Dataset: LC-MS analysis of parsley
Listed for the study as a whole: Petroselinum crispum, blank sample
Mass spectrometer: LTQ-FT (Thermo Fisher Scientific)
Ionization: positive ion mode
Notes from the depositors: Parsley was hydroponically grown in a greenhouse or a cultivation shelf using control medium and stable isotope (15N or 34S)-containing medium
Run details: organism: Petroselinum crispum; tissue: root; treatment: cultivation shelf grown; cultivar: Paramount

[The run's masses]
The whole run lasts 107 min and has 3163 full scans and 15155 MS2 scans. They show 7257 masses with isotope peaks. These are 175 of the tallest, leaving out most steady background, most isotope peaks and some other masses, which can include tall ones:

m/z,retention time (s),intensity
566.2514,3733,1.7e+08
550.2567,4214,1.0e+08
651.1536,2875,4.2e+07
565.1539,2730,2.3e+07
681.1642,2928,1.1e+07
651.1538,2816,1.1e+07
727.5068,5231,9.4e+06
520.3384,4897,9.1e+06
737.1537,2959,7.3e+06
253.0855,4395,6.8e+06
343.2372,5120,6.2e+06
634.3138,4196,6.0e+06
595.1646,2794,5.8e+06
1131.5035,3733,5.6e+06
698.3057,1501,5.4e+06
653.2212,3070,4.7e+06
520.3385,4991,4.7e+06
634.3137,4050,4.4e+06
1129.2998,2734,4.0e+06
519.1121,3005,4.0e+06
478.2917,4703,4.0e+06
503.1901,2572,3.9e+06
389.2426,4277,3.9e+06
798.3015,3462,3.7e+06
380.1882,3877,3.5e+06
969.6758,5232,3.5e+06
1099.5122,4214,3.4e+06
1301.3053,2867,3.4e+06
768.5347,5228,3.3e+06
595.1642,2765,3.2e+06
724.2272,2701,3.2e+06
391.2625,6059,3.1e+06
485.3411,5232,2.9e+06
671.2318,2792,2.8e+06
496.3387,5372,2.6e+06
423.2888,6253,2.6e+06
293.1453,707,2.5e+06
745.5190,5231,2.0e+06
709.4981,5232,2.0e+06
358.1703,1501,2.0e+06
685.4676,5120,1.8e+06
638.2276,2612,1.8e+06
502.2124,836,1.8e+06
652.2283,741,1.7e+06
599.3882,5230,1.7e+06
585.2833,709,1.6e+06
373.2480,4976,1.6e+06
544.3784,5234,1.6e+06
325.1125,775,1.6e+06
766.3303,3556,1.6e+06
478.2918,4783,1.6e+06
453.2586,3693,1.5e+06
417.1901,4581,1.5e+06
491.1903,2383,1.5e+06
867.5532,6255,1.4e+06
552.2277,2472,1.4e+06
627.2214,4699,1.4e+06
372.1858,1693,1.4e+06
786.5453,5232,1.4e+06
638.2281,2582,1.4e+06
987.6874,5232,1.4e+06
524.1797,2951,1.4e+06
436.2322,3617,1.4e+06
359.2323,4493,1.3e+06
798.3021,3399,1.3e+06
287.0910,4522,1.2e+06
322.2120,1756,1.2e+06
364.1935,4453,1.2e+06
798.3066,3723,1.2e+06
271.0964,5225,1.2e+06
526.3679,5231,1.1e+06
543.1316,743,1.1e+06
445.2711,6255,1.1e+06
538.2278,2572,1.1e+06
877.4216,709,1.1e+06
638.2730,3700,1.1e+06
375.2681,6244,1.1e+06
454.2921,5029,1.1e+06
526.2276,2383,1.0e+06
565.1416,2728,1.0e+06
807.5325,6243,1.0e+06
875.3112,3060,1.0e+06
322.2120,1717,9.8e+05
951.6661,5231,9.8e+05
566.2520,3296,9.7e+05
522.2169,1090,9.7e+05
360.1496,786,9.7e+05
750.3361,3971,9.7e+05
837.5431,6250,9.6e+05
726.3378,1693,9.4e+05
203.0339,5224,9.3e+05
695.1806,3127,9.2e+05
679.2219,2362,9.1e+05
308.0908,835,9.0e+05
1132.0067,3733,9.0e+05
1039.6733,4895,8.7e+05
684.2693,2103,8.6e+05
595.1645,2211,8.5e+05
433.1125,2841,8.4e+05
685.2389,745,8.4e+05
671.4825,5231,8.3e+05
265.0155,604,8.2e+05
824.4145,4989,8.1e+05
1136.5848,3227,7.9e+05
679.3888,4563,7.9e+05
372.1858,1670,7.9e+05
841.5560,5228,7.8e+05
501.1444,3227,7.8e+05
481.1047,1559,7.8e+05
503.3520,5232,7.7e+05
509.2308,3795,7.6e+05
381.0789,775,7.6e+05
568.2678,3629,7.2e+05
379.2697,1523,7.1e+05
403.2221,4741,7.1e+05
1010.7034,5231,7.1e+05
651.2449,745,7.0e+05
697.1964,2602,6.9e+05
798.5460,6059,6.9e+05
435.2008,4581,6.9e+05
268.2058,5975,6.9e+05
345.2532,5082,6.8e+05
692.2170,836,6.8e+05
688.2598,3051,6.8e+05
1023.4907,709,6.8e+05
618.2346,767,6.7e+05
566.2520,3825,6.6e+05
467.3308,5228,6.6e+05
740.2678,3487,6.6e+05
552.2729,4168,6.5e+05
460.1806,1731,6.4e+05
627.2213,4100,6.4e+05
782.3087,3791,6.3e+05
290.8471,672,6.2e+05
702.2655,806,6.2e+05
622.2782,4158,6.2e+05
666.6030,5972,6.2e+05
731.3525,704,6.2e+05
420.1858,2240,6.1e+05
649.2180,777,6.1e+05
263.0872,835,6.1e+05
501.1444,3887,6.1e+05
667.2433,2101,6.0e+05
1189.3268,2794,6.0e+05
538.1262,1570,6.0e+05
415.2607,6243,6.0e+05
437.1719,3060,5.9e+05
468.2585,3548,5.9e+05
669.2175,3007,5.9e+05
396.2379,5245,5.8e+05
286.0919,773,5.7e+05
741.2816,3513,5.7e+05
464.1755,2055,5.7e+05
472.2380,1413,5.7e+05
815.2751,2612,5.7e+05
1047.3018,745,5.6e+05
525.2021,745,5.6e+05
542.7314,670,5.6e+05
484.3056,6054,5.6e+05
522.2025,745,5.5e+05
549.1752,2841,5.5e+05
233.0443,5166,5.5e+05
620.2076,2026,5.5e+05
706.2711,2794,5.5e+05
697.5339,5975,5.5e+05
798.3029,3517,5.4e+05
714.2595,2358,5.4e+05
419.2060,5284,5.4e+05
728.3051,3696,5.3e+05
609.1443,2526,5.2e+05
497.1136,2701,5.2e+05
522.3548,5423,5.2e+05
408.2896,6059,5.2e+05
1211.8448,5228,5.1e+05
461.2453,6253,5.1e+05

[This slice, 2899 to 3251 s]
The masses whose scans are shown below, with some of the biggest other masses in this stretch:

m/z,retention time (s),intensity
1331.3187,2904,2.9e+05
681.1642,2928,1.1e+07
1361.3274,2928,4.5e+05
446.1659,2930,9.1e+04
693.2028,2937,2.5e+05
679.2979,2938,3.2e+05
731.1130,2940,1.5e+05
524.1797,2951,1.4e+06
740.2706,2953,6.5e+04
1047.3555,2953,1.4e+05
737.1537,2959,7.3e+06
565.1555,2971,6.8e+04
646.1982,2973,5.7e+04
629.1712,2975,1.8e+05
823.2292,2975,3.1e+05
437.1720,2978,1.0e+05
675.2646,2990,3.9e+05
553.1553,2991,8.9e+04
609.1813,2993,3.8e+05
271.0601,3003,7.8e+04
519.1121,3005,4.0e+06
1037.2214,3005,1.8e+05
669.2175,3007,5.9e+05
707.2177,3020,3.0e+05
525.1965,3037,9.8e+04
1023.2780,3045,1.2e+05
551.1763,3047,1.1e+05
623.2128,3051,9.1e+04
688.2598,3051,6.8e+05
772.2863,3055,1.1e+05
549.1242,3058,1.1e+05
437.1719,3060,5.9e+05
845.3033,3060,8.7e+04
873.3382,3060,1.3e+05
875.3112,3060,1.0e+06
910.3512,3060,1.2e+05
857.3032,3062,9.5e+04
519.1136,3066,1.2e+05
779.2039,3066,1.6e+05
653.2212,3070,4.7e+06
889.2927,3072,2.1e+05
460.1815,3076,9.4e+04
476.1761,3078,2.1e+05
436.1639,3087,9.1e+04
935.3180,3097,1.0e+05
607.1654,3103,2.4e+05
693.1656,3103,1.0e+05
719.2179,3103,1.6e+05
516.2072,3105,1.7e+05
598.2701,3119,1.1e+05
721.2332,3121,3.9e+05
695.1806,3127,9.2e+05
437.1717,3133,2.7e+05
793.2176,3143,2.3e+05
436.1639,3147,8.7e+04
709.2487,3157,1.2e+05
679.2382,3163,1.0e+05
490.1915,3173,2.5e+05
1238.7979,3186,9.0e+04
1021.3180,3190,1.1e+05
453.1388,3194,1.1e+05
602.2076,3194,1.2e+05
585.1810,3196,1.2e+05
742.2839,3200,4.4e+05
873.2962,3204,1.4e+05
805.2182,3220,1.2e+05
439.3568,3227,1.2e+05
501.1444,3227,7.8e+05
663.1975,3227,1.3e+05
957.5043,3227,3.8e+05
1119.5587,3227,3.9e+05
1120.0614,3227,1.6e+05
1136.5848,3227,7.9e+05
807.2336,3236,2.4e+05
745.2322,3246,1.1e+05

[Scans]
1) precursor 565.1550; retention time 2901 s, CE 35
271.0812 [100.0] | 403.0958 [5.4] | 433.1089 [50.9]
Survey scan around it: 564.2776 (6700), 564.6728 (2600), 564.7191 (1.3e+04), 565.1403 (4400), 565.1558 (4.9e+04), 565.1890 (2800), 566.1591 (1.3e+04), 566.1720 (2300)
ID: Ion formula C26H29O14+; adduct and structure open.
Ranked candidates for C26H28O14 [M+H]+: 18% Genistein 7-O-glucoside-4'-O-apioside, O=c1c(-c2ccc(OC3OCC(O)(CO)C3O)cc2)coc2cc(OC3OC(CO)C(O)C(O)C3O)cc(O)c12; 3% O=c1c(-c2ccc(OC3OCC(O)(CO)C3O)cc2)coc2cc(O)cc(OC3OC(CO)C(O)C(O)C3O)c12; 79% none of these
Fragment ions: m/z 271.0812 C12H15O7+

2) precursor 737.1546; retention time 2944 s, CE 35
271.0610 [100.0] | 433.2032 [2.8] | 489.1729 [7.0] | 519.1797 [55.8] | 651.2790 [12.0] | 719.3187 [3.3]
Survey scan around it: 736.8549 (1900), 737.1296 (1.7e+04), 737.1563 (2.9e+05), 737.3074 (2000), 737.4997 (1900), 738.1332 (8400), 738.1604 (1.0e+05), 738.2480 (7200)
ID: Formula candidates: C24H39N2O20P2+ 0.10.

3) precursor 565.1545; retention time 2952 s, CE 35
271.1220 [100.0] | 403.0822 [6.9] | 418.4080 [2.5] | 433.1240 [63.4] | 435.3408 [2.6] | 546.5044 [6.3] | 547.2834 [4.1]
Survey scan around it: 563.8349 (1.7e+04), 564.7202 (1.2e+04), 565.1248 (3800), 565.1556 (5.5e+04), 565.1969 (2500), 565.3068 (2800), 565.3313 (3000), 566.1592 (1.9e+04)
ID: Ion formula probably C26H29O14+. A better scan would help confirm this. Much of the strong signal is not assigned to this ion.

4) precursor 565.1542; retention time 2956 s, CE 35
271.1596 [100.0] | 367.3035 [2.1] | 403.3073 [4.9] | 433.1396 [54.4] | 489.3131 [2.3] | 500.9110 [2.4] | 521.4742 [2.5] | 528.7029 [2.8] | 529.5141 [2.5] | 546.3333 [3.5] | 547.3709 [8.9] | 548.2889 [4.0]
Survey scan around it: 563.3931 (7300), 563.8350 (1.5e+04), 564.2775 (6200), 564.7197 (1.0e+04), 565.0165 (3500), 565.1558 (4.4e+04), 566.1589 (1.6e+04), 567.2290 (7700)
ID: Ion formula probably C26H29O14+. A better scan would help confirm this. Much of the strong signal is not assigned to this ion.

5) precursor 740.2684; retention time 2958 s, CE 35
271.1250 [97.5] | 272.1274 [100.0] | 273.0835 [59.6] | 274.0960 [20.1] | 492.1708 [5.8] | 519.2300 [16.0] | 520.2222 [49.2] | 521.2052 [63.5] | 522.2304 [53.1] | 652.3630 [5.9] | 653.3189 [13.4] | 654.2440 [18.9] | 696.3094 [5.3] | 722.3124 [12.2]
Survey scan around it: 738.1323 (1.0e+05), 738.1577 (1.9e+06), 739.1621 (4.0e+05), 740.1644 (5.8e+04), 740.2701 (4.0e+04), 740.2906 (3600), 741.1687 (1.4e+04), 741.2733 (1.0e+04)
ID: Formula candidates: C27H47N3NaO19+ 0.08. The spectrum may be mixed.

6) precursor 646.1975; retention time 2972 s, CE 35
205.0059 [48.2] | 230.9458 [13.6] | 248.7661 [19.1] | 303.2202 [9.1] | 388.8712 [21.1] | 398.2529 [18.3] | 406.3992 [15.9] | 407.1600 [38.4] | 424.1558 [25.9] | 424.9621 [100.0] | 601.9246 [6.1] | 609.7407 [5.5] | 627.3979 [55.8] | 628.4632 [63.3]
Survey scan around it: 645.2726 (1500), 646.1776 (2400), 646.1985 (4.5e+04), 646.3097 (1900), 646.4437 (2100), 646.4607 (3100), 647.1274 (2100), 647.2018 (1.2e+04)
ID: Ion formula probably C27H36NO17+. Much of the strong signal is not assigned to this ion.

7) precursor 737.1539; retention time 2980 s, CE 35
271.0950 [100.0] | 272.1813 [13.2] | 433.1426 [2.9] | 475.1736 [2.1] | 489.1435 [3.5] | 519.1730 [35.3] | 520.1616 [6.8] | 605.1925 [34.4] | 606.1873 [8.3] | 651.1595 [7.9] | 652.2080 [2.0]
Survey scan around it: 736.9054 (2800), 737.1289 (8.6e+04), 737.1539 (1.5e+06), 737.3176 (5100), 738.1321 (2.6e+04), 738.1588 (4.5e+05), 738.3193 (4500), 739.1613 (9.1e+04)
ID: Formula candidates: C22H40N2NaO20P2+ 0.10.

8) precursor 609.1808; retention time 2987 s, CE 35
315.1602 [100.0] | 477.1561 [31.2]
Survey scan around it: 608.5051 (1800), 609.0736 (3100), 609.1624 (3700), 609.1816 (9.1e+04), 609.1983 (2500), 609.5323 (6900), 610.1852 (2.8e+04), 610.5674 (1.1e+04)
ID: Ion formula probably C28H33O15+.
Ranked candidates for C28H32O15 [M+H]+: 9% Diosmin, COc1ccc(-c2cc(=O)c3c(O)cc(OC4OC(COC5OC(C)C(O)C(O)C5O)C(O)C(O)C4O)cc3o2)cc1O; 4% Cc1ccc(-c2oc3cc(O)cc(O)c3c(=O)c2OC2OC(COC3OC(C)C(O)C(O)C3O)C(O)C(O)C2O)cc1O; 87% none of these
Fragment ions: m/z 477.1561 C27H25O8+; m/z 315.1602 C19H23O4+

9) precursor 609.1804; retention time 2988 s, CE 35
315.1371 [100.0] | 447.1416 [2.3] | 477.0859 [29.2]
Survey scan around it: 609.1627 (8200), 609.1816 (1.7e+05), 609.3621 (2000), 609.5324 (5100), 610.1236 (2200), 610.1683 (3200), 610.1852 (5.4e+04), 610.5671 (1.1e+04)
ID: Ion formula probably C28H33O15+. A better scan would help confirm this.
Fragment ions: m/z 477.0859 C18H21O15+; m/z 315.1371 C22H19O2+

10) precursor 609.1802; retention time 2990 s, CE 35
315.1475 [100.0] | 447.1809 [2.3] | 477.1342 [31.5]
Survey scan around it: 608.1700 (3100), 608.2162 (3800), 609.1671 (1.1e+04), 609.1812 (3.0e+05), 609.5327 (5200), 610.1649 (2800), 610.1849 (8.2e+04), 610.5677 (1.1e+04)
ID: Ion formula probably C28H33O15+. A better scan would help confirm this. Much of the strong signal is not assigned to this ion.

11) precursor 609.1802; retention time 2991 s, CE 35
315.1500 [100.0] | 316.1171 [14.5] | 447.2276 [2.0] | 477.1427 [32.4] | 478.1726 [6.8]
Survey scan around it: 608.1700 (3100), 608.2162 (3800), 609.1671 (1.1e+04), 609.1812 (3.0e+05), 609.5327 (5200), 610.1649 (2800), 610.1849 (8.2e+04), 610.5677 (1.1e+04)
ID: Ion formula probably C28H33O15+. A better scan would help confirm this. Much of the strong signal is not assigned to this ion.

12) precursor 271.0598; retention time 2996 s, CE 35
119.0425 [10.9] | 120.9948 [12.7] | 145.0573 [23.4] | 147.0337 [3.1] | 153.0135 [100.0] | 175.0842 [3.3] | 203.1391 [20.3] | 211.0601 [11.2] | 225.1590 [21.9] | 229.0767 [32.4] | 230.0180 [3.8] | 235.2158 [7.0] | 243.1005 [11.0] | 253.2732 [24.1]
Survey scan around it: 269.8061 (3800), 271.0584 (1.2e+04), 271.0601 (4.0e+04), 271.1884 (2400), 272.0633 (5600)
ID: Ion formula probably C15H11O5+. Much of the strong signal is not assigned to this ion.

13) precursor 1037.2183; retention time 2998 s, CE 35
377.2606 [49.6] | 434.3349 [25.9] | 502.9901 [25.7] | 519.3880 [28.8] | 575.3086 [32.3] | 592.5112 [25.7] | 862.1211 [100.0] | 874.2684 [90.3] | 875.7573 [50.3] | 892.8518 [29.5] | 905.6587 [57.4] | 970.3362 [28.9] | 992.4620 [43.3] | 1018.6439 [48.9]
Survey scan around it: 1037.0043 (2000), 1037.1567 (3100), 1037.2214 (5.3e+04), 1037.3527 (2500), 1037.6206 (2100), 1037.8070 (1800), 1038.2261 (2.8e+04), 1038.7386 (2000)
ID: Ion formula probably C48H45O26+. A better scan would help confirm this. Much of the strong signal is not assigned to this ion.

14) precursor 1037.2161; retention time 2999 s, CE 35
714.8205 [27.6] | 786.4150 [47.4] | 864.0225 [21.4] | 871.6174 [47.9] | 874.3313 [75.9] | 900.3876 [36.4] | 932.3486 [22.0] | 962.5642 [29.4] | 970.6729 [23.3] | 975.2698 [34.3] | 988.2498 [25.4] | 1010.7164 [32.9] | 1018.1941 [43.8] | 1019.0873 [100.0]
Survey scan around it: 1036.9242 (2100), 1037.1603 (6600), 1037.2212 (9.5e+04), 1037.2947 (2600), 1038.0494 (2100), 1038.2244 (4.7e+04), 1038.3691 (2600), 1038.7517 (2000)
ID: Ion formula probably C48H45O26+. A better scan would help confirm this. Much of the strong signal is not assigned to this ion.

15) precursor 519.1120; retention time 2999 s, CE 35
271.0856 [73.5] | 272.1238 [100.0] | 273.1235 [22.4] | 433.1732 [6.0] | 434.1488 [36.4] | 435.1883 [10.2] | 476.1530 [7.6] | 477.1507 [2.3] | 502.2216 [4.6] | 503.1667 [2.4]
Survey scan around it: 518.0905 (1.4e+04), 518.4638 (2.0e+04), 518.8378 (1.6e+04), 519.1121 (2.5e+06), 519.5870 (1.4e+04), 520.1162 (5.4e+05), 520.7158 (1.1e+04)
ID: Ion formula probably C24H23O13+. A better scan would help confirm this. Much of the strong signal is not assigned to this ion.

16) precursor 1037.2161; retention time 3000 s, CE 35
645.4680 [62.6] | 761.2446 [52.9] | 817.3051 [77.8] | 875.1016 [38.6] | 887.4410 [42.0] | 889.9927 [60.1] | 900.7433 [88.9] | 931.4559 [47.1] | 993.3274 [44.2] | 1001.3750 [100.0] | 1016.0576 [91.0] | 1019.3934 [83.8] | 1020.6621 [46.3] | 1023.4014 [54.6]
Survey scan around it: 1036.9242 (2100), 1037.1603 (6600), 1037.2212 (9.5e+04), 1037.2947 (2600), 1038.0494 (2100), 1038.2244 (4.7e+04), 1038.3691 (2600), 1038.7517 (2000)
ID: Ion formula probably C48H45O26+. A better scan would help confirm this. Much of the strong signal is not assigned to this ion.

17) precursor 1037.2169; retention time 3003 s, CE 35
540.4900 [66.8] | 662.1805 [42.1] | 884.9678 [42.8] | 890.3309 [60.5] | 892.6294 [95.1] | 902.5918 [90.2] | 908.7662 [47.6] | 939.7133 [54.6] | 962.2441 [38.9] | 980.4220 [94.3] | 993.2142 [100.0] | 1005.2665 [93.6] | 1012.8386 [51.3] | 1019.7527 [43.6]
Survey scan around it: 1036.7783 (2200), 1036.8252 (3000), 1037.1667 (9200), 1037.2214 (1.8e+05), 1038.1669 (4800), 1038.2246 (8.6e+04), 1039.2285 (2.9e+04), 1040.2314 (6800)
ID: Ion formula probably C48H45O26+. A better scan would help confirm this. Much of the strong signal is not assigned to this ion.

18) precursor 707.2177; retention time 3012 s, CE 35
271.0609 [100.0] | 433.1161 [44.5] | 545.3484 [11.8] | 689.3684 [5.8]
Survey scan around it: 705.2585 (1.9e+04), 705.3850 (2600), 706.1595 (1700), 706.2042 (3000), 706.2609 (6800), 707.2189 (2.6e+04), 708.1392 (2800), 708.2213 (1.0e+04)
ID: Ion formula probably C33H39O17+.
Ranked candidates: 6% CC1=CC(OC2OC(C)C(O)C(O)C2O)C(O)C(OCC2OC(Oc3ccc(-c4cc(=O)c5c(O)cc(O)cc5o4)cc3)C(O)C(O)C2O)O1 as [M+H]+ (in silico); 5% Ligustroflavone, CC1OC(OCC2OC(Oc3cc(O)c4c(=O)cc(-c5ccc(O)cc5)oc4c3)C(OC3OC(C)C(O)C(O)C3O)C(O)C2O)C(O)C(O)C1O as [M+H-H2O]+; 89% none of these
Fragment ions: m/z 271.0609 C15H11O5+

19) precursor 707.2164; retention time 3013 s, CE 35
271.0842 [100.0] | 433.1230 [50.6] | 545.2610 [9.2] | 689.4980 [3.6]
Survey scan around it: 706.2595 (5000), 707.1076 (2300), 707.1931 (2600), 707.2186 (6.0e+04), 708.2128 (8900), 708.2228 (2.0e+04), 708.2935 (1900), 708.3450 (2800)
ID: Ion formula probably C33H39O17+. A better scan would help confirm this. Much of the strong signal is not assigned to this ion.

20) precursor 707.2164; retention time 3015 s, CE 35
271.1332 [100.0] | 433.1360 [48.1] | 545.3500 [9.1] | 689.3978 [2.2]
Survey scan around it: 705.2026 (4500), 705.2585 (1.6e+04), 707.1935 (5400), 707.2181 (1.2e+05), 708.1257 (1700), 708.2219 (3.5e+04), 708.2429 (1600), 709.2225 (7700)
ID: Ion formula probably C33H39O17+. A better scan would help confirm this.
Fragment ions: m/z 433.1360 C18H25O12+; m/z 271.1332 C17H19O3+

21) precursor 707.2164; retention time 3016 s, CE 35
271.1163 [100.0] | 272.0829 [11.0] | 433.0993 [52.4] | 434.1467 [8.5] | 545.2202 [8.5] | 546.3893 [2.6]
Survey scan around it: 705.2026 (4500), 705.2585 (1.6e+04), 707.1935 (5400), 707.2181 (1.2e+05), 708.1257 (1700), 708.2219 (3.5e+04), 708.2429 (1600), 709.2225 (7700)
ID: Ion formula probably C33H39O17+. A better scan would help confirm this.

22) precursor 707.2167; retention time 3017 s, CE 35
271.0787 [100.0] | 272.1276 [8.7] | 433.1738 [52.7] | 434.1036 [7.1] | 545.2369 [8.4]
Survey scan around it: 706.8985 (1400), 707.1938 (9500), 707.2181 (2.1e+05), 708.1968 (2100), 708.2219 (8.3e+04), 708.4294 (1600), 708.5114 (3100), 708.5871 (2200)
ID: Ion formula probably C33H39O17+. A better scan would help confirm this.

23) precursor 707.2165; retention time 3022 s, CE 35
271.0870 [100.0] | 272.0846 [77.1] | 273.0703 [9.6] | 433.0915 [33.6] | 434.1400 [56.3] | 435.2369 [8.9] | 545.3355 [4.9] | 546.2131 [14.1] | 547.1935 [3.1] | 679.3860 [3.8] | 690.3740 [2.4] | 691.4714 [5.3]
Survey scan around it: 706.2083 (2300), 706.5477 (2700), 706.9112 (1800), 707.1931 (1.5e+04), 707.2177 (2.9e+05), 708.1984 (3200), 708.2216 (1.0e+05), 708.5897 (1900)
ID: Ion formula probably C33H39O17+. A better scan would help confirm this.

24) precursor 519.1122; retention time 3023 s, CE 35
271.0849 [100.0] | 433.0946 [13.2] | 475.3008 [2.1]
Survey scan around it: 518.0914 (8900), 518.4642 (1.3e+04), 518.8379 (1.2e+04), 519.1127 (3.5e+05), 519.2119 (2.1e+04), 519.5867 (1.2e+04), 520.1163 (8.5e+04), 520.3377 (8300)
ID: Ion formula probably C24H23O13+. A better scan would help confirm this. Much of the strong signal is not assigned to this ion.

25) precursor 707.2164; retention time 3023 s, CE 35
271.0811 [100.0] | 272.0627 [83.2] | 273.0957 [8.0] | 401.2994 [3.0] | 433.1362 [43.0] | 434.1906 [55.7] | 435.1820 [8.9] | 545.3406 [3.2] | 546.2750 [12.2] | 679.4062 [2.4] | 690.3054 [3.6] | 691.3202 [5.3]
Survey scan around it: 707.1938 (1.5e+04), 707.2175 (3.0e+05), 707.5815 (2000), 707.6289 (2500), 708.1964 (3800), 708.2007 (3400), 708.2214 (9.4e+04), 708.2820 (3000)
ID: Ion formula probably C33H39O17+. A better scan would help confirm this.
Fragment ions: m/z 435.1820 C26H27O6+; m/z 273.0957 C12H17O7+; m/z 271.0811 C12H15O7+

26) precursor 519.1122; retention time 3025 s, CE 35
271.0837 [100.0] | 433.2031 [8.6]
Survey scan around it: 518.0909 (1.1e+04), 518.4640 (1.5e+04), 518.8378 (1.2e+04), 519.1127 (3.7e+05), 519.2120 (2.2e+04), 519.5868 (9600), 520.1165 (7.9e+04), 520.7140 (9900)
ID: Ion formula probably C24H23O13+. A better scan would help confirm this.

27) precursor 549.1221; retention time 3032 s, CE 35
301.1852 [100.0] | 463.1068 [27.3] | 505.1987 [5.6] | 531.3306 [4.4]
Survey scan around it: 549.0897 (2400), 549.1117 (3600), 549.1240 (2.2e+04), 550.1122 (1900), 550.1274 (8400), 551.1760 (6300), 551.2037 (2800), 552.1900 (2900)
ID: Not annotated.

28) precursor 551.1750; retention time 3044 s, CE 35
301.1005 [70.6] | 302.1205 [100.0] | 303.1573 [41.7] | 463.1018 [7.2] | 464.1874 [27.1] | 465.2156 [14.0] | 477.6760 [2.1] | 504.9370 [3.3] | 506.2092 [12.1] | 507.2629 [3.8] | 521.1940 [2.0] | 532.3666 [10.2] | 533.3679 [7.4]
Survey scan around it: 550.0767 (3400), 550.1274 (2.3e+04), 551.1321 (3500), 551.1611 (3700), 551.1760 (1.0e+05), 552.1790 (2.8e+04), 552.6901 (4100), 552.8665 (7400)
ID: Formula candidates: C24H32NaO13+ 0.23.

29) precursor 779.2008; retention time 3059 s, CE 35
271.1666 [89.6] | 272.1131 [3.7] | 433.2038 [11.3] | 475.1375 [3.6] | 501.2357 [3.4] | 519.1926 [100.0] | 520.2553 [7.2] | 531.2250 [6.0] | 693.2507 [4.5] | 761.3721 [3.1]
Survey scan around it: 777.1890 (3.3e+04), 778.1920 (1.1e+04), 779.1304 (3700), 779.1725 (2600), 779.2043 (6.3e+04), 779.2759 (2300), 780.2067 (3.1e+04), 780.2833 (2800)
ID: Ion formula probably C33H40NaO20+.

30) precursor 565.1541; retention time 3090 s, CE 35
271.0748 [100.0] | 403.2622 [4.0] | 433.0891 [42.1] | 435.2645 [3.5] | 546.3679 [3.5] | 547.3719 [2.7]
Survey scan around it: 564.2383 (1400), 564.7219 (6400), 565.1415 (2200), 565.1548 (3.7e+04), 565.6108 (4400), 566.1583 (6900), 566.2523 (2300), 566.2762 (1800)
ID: Formula candidates: C24H30NaO14+ 0.28.

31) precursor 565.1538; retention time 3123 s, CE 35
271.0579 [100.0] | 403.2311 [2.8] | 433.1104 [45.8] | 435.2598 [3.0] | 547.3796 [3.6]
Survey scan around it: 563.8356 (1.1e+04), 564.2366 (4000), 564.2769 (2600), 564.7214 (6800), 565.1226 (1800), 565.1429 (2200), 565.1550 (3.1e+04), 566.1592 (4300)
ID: Ion formula C26H29O14+; adduct and structure open. A better scan would help confirm this.

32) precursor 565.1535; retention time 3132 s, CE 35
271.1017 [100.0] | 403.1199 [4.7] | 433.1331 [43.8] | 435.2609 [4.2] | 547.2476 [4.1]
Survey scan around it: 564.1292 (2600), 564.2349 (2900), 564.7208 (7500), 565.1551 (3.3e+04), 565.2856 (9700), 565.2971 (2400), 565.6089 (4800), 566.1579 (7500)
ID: Formula candidates: C24H30NaO14+ 0.42.

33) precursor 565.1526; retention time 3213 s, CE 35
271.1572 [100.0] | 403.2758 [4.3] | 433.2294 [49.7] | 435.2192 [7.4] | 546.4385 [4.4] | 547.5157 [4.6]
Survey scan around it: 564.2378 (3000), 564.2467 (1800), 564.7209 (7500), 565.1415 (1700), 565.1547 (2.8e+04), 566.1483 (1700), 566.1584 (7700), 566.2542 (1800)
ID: Ion formula probably C26H29O14+. A better scan would help confirm this. Much of the strong signal is not assigned to this ion.

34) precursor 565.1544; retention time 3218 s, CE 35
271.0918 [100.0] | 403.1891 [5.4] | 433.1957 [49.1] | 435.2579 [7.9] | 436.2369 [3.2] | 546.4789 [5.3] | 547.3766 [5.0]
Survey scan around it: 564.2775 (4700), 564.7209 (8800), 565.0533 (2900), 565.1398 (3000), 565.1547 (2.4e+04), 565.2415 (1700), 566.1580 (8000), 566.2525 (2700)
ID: Ion formula probably C26H29O14+. A better scan would help confirm this. Much of the strong signal is not assigned to this ion.

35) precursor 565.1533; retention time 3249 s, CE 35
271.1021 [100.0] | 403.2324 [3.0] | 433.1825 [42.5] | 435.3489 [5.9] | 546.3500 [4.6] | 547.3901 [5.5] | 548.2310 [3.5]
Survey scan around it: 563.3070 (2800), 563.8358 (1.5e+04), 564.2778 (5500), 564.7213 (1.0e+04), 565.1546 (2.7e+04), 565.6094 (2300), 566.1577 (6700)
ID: Formula candidates: C19H34O17P+ 0.28.

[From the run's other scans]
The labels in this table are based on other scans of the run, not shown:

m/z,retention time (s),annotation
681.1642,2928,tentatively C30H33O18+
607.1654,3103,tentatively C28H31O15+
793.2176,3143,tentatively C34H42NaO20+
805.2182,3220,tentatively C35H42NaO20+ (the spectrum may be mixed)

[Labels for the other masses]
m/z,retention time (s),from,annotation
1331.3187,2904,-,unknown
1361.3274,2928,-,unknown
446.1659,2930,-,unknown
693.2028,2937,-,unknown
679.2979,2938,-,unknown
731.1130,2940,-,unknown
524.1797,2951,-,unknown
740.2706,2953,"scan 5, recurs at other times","unknown (perhaps background, or a peak's tail)"
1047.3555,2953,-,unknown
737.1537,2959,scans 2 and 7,unknown
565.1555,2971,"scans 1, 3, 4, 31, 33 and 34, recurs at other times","C26H29O14+ (perhaps background, or a peak's tail)"
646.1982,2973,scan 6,tentatively C27H36NO17+ (the spectrum may be mixed)
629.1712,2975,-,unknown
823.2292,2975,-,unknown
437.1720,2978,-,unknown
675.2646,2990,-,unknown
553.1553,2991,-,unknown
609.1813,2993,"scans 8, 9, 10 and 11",tentatively C28H33O15+
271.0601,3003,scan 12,tentatively C15H11O5+ (the spectrum may be mixed)
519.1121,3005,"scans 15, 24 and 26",tentatively C24H23O13+ (the spectrum may be mixed)
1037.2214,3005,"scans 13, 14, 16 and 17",tentatively C48H45O26+ (the spectrum may be mixed)
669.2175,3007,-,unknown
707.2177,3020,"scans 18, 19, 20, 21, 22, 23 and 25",tentatively C33H39O17+
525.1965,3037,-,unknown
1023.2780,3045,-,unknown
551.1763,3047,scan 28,unknown
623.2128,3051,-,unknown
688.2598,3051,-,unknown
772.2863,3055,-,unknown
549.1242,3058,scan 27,unknown
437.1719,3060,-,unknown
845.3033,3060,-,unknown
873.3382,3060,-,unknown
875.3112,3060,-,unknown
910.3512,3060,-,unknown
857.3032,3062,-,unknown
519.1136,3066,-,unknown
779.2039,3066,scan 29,tentatively C33H40NaO20+
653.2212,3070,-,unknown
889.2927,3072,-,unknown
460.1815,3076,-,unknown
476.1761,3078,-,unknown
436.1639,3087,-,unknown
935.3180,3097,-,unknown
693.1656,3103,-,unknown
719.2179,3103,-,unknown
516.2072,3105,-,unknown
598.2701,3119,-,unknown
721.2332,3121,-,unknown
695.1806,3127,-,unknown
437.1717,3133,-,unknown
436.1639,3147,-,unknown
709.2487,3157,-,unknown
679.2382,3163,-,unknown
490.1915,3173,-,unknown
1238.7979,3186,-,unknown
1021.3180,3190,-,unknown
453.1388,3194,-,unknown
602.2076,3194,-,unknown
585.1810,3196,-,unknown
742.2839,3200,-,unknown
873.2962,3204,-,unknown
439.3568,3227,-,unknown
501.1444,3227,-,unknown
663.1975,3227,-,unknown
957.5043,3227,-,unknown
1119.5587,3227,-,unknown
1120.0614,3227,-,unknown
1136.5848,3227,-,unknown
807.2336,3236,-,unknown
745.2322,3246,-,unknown